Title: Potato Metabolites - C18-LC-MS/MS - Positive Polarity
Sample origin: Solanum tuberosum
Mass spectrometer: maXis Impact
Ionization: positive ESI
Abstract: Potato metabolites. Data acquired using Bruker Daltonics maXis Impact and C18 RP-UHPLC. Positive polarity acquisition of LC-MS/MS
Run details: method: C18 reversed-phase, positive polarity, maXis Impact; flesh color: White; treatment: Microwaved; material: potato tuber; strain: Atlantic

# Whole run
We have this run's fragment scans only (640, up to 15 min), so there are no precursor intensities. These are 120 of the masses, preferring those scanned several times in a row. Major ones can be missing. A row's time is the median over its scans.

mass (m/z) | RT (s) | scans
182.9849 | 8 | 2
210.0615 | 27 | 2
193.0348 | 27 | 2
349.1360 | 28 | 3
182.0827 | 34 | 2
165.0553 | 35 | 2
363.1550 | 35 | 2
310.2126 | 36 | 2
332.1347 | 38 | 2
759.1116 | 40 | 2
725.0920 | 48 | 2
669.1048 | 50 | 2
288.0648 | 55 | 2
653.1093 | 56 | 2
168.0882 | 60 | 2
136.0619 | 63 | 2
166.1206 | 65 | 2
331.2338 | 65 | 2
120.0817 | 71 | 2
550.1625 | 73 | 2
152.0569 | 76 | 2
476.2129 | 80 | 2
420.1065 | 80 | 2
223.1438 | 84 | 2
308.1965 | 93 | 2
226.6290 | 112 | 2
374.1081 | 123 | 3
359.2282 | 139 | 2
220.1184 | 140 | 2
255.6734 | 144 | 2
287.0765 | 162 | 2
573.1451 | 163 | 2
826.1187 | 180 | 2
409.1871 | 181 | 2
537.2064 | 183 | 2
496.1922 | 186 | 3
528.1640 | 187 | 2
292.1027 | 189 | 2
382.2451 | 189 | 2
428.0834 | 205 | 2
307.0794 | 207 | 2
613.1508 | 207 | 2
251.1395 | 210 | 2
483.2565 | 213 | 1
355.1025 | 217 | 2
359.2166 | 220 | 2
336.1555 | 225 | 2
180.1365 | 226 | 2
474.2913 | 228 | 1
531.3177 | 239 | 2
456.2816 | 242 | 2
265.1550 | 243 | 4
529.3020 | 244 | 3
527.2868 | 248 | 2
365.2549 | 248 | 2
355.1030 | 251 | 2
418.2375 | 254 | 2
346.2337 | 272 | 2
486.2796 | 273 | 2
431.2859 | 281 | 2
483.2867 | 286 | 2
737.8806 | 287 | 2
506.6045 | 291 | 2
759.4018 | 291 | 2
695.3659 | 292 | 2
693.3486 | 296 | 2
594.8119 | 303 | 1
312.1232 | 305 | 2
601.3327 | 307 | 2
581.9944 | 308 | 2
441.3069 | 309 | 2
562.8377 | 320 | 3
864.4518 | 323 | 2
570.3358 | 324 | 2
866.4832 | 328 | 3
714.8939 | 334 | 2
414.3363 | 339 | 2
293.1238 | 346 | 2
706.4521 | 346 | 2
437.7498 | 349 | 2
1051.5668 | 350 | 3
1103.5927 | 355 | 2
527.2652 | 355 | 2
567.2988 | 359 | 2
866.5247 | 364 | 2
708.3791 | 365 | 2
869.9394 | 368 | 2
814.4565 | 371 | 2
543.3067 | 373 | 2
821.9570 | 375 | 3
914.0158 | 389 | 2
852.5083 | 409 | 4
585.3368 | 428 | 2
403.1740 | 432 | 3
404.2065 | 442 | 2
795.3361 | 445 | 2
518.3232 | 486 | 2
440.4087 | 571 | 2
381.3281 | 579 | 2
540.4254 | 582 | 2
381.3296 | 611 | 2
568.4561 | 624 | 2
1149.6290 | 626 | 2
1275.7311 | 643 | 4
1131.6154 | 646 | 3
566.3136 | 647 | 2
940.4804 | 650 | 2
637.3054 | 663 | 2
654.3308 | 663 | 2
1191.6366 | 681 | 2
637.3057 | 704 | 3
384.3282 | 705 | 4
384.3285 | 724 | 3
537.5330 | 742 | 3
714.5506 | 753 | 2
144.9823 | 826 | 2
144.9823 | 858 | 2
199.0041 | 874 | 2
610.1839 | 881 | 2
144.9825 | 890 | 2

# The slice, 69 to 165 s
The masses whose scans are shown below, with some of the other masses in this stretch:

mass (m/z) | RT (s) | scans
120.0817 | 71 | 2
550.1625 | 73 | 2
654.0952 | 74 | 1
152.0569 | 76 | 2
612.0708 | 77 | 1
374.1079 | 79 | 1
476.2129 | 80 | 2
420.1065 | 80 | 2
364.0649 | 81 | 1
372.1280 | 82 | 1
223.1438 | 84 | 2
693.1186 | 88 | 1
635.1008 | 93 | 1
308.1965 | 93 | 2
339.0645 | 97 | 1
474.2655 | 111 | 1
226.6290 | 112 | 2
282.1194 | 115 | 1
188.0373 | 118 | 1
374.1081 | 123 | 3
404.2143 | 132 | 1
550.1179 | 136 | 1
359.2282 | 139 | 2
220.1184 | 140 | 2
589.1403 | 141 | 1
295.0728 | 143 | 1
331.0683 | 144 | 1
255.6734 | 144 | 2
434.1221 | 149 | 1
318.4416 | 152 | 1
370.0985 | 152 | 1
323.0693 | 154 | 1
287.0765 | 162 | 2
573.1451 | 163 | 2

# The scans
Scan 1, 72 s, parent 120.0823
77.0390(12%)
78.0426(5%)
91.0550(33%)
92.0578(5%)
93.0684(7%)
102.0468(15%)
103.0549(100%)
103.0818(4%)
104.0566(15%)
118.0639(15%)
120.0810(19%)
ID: Neutral losses: NH3 to 103.0549. Low-mass fragments fit 103.0549 C8H7+, 91.0550 C7H7+, 77.0390 C6H5+. Formula: undetermined. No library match.

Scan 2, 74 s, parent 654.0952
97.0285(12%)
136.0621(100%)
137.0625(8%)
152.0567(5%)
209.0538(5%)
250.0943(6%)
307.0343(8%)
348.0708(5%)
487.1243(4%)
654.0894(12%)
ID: Ion C19H26N7O15P2+, likely [M+H]+ of C19H25N7O15P2; structure open. Estimated probability 0.74.
Peaks:
  m/z 97.0285 C5H5O2+
  m/z 152.0567 C5H6N5O+
  m/z 654.0894 C19H26N7O15P2+ precursor
Candidates for C19H25N7O15P2 [M+H]+, with the chance of each:
  Nc1ncnc2c1ncn2C1OC(CO)C(OP(=O)(O)OCC2OC(n3ccc(=O)[nH]c3=O)C(O)C2OP(=O)(O)O)C1O, p=20%
  Nc1ncnc2c1ncn2C1OC(COP(=O)(O)OP(=O)(O)OCC2OC(n3ccc(=O)[nH]c3=O)C(O)C2O)C(O)C1O, p=9%
  Nc1ncnc2c1ncn2C1OC(COP(=O)(O)OC2C(CO)OC(n3ccc(=O)[nH]c3=O)C2OP(=O)(O)O)C(O)C1O, p=6%
  Nc1ncnc2c1ncn2C1OC(CO)C(O)C1OP(=O)(OCC1OC(n2ccc(=O)[nH]c2=O)C(O)C1O)OP(=O)(O)O, p=5%
  Nc1ncnc2c1ncn2C1OC(COP(=O)(O)C2(O)C(CO)OC(n3ccc(=O)[nH]c3=O)C2OP(=O)(O)O)C(O)C1O, p=5%
  other, p=55%

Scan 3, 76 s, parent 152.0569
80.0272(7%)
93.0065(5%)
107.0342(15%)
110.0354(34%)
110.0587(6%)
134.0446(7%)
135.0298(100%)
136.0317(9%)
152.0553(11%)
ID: The ion is C5H6N5O+. This scan alone may not settle the call. Estimated probability 0.98.
Peaks:
  m/z 107.0342 C4H3N4+
  m/z 110.0354 C4H4N3O+
  m/z 135.0298 C5H3N4O+
  m/z 152.0553 C5H6N5O+ precursor

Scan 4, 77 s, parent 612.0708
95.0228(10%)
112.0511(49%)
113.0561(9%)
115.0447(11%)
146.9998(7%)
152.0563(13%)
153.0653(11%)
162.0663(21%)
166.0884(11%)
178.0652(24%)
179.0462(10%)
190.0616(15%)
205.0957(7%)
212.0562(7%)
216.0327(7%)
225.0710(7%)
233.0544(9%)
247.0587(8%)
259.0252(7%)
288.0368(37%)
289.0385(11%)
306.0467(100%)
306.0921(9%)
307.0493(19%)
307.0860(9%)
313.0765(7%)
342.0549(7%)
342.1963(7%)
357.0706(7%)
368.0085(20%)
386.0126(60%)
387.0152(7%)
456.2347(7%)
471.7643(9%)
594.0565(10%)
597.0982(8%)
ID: Best ion formula, uncertain: C18H24N5O15P2+. Estimated probability 0.66.
Peaks:
  m/z 153.0653 C7H9N2O2+
  m/z 162.0663 C8H8N3O+

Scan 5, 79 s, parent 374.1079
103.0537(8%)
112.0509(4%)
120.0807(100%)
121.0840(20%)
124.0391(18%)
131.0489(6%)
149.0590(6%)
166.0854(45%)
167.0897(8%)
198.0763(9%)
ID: Best ion formula, uncertain: C15H20NO10+. This scan alone may not settle the call. Estimated probability 0.81.
Peaks:
  m/z 103.0537 C8H7+
  m/z 120.0807 C8H10N+
  m/z 124.0391 C6H6NO2+
  m/z 131.0489 C9H7O+
  m/z 149.0590 C9H9O2+
  m/z 166.0854 C9H12NO2+
  m/z 198.0763 C9H12NO4+

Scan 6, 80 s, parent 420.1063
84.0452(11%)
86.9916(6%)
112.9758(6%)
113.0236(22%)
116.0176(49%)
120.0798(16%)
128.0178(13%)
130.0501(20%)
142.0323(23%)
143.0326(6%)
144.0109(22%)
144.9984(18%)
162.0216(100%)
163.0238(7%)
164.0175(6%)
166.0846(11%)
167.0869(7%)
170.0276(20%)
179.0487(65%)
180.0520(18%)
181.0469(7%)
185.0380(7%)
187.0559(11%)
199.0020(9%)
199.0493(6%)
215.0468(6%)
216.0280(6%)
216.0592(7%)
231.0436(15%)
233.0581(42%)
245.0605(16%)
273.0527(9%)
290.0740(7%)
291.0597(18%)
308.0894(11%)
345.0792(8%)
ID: Ion C15H22N3O9S+, likely [M+H]+ of C15H21N3O9S; structure open. Estimated probability 0.90.
Peaks:
  m/z 84.0452 C4H6NO+
  m/z 113.0236 C5H5O3+
  m/z 120.0798 C8H10N+
  m/z 128.0178 CH6NO6+
  m/z 130.0501 C5H8NO3+
  m/z 142.0323 C6H8NOS+
  m/z 144.0109 C5H6NO2S+
  m/z 162.0216 C5H8NO3S+
  m/z 170.0276 C7H8NO2S+
  m/z 187.0559 C3H11N2O7+
  m/z 199.0493 C11H7N2O2+
  m/z 215.0468 C8H11N2O3S+
  m/z 216.0592 C11H10N3S+
  m/z 231.0436 C8H11N2O4S+
  m/z 233.0581 C8H13N2O4S+
  m/z 273.0527 C10H13N2O5S+
  m/z 291.0597 C13H11N2O6+

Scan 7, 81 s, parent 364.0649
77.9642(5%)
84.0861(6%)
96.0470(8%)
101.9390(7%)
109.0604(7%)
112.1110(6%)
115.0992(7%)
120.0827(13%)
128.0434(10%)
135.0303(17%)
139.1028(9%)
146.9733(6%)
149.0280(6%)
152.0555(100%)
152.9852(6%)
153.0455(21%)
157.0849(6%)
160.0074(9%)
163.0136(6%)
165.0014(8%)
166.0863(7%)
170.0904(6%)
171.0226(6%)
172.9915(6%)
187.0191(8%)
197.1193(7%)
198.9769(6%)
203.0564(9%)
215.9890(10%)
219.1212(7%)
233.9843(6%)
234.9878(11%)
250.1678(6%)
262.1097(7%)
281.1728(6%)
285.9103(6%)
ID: Ion C10H15N5O8P+, likely [M+H]+ of C10H14N5O8P; structure open. Estimated probability 0.76.
Peaks:
  m/z 109.0604 C2H9N2O3+
  m/z 112.1110 C7H14N+
  m/z 135.0303 C5H3N4O+

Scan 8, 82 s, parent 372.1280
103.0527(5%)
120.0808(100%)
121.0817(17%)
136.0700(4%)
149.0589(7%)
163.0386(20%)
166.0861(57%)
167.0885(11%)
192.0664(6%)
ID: Ion C16H22NO9+, likely [M+H]+ of C16H21NO9; structure open. Estimated probability 0.85.
Peaks:
  m/z 120.0808 C8H10N+
  m/z 149.0589 C9H9O2+
  m/z 163.0386 C9H7O3+
  m/z 166.0861 C9H12NO2+
  m/z 192.0664 C10H10NO3+
Candidates for C16H21NO9 [M+H]+, with the chance of each:
  O=C(NC(Cc1ccccc1)C(=O)O)OC1OC(CO)C(O)C(O)C1O, p=14%
  other, p=86%

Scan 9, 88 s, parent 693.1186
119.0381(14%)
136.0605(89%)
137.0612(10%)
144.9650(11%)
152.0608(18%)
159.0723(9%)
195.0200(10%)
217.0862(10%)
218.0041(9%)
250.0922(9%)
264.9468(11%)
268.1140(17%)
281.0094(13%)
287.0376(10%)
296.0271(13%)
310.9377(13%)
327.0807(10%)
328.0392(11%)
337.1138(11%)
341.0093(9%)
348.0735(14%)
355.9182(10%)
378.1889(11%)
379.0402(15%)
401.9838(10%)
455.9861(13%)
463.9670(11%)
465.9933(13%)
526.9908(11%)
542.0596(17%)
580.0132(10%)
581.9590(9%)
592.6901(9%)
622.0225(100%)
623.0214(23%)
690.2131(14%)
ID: Best ion formula, uncertain: C20H27N10O14P2+. Estimated probability 0.61.
Peaks:
  m/z 152.0608 C12H8+•
  m/z 580.0132 C17H12N9O11P2+
Candidates for C20H26N10O14P2 [M+H]+, with the chance of each:
  Nc1nc2c(ncn2C2OC(COP(=O)(O)OC3C(COP(=O)(O)O)OC(n4cnc5c(N)ncnc54)C3O)C(O)C2O)c(=O)[nH]1, p=22%
  Guanosine diphosphate adenosine, Nc1nc(=O)c2ncn(C3OC(COP(=O)(O)OC4C(CO)OC(n5cnc6c(N)ncnc65)C4OP(=O)(O)O)C(O)C3O)c2[nH]1, p=8%
  Nc1ncnc2c1ncn2C1OC(COP(=O)(O)OP(=O)(O)OCC2OC(Nc3nc4nc[nH]c4c(=O)[nH]3)C(O)C2O)C(O)C1O, p=5%
  Nc1nc2c(ncn2C2OC(CO)C(O)C2OP(=O)(O)OCC2OC(n3cnc4c(N)ncnc43)C(O)C2OP(=O)(O)O)c(=O)[nH]1, p=4%
  other, p=61%

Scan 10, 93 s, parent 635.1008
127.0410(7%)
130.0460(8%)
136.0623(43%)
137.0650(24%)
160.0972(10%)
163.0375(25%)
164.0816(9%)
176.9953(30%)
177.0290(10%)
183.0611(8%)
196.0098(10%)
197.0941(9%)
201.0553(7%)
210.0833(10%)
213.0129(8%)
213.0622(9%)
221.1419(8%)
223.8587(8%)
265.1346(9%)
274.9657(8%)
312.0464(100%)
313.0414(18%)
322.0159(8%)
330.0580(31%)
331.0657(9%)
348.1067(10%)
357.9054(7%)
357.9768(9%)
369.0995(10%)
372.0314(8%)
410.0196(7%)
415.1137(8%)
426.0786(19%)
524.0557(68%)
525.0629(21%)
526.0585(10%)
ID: Best ion formula, uncertain: C19H25N8O13P2+. Estimated probability 0.53.
Peaks:
  m/z 160.0972 C7H14NO3+

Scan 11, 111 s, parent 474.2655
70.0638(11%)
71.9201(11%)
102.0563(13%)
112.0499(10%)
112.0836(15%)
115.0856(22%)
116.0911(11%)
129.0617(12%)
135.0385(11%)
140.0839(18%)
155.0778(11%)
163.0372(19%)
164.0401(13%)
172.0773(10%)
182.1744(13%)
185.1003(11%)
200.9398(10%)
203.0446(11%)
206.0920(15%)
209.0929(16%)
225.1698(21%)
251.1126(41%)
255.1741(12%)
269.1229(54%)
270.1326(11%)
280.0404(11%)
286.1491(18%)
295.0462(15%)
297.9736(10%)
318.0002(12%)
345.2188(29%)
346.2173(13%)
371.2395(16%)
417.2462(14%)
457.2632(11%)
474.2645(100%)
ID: Low-mass fragments fit 115.0856 C5H11N2O+, 70.0638 C4H8N+. Formula: undetermined. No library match.

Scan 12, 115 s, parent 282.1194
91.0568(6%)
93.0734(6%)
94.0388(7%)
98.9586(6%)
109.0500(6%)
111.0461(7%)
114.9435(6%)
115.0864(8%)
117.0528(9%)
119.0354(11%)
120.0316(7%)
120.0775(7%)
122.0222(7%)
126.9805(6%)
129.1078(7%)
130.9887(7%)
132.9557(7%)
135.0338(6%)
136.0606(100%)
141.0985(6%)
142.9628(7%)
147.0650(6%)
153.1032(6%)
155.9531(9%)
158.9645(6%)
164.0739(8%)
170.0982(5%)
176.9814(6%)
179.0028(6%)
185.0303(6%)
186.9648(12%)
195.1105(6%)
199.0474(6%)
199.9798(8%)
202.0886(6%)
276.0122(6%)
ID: Ion C11H16N5O4+, likely [M+H]+ of C11H15N5O4; structure open. Estimated probability 0.93.
Peaks:
  m/z 94.0388 C4H4N3+
  m/z 115.0864 C5H11N2O+
  m/z 119.0354 C5H3N4+
  m/z 120.0775 C3H10N3O2+
  m/z 147.0650 C6H11O4+
  m/z 153.1032 C8H13N2O+
  m/z 185.0303 C5H5N4O4+
  m/z 199.0474 C6H7N4O4+
Candidates for C11H15N5O4 [M+H]+, with the chance of each:
  3'-O-Methyladenosine, COC1C(CO)OC(n2cnc3c(N)ncnc32)C1O, p=10%
  CC1(O)C(CO)OC(n2cnc3c(N)ncnc32)C1O, p=4%
  other, p=86%

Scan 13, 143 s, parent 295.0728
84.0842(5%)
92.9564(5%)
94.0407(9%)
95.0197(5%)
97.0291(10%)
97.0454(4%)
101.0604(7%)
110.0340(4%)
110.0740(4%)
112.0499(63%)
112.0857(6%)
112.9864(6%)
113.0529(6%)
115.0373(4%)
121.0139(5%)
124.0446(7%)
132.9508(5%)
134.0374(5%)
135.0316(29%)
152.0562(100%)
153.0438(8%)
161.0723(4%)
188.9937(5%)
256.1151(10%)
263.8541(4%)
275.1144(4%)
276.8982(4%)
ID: Low-mass fragments fit 101.0604 C5H9O2+, 97.0291 C5H5O2+. Formula: undetermined. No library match.

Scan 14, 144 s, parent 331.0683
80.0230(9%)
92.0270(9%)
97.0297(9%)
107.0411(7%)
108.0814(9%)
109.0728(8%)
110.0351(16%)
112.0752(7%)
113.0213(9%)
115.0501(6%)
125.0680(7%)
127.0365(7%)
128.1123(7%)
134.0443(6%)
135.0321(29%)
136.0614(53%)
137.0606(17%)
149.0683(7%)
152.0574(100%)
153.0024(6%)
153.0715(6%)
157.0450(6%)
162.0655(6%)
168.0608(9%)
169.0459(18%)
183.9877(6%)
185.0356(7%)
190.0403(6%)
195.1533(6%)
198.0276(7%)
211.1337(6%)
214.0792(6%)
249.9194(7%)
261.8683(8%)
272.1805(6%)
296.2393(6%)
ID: Low-mass fragments fit 137.0606 C8H9O2+, 108.0814 C7H10N+, 80.0230 C3H2N3+. Formula: undetermined. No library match.

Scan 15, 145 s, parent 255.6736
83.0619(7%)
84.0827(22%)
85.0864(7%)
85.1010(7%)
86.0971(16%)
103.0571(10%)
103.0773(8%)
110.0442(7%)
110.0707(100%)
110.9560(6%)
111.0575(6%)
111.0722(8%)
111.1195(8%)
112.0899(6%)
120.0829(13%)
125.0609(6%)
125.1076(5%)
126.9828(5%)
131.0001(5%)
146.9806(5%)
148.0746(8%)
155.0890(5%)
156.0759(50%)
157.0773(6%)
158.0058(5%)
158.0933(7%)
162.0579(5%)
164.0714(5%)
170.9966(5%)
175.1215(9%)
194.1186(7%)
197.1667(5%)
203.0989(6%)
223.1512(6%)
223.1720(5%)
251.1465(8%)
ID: Formula: undetermined. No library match.

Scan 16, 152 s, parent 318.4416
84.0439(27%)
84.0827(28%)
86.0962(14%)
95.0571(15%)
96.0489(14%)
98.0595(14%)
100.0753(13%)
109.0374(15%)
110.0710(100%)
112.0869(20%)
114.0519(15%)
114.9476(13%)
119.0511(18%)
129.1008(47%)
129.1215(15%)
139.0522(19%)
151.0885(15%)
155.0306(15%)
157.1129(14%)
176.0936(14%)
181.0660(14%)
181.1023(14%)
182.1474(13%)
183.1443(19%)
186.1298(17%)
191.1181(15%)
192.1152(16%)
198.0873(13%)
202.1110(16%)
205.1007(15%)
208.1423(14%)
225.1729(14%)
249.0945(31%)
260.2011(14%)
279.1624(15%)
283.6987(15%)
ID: Low-mass fragments fit 86.0962 C5H12N+, 84.0439 C4H6NO+. Formula: undetermined. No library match.

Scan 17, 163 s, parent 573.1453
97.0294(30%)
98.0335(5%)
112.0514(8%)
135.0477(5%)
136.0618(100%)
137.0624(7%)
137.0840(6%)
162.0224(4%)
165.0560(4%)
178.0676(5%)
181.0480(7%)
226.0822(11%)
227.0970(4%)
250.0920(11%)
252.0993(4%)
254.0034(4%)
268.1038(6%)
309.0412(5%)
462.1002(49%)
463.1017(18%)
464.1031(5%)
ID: Ion C19H26N8O11P+, likely [M+H]+ of C19H25N8O11P; structure open. Estimated probability 0.94.
Peaks:
  m/z 97.0294 C5H5O2+
  m/z 136.0618 C5H6N5+
Candidates for C19H25N8O11P [M+H]+, with the chance of each:
  Nc1ccn(C2OC(COP(=O)(O)OC3C(CO)OC(n4cnc5c(N)ncnc54)C3O)C(O)C2O)c(=O)n1, p=17%
  Nc1ccn(C2OC(COP(=O)(O)OC3C(O)C(CO)OC3n3cnc4c(N)ncnc43)C(O)C2O)c(=O)n1, p=15%
  Nc1ccn(C2OC(CO)C(O)C2OP(=O)(O)OCC2OC(n3cnc4c(N)ncnc43)C(O)C2O)c(=O)n1, p=13%
  CpA, Nc1ccn(C2OC(CO)C(OP(=O)(O)OCC3OC(n4cnc5c(N)ncnc54)C(O)C3O)C2O)c(=O)n1, p=5%
  other, p=50%

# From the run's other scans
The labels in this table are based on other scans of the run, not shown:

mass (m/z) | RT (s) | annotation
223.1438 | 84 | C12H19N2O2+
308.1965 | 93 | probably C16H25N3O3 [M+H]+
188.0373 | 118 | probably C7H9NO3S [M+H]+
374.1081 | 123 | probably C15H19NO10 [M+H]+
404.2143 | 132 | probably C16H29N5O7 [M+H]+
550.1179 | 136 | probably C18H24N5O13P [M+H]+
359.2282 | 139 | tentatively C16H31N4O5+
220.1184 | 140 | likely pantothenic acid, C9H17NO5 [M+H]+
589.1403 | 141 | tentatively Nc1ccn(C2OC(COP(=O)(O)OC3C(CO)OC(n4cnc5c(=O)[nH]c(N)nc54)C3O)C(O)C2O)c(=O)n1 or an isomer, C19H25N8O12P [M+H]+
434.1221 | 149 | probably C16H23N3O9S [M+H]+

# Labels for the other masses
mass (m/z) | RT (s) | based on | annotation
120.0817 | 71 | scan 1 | unassigned
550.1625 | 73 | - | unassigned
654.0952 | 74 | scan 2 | probably C19H25N7O15P2 [M+H]+
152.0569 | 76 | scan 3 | probably C5H6N5O+
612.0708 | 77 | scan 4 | tentatively C18H24N5O15P2+
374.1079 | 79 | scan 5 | tentatively C15H20NO10+
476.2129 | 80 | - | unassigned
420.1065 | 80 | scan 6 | probably C15H21N3O9S [M+H]+
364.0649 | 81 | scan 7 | probably C10H14N5O8P [M+H]+
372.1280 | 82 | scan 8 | probably C16H21NO9 [M+H]+
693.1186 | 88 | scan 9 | tentatively C20H27N10O14P2+
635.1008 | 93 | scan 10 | tentatively C19H25N8O13P2+
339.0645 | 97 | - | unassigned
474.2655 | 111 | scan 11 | unassigned
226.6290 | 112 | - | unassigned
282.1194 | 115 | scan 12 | probably C11H15N5O4 [M+H]+
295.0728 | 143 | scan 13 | unassigned
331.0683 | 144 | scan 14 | unassigned
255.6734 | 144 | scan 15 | unassigned
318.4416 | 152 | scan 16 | unassigned
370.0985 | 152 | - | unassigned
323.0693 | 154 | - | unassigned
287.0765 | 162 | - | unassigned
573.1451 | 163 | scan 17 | probably C19H25N8O11P [M+H]+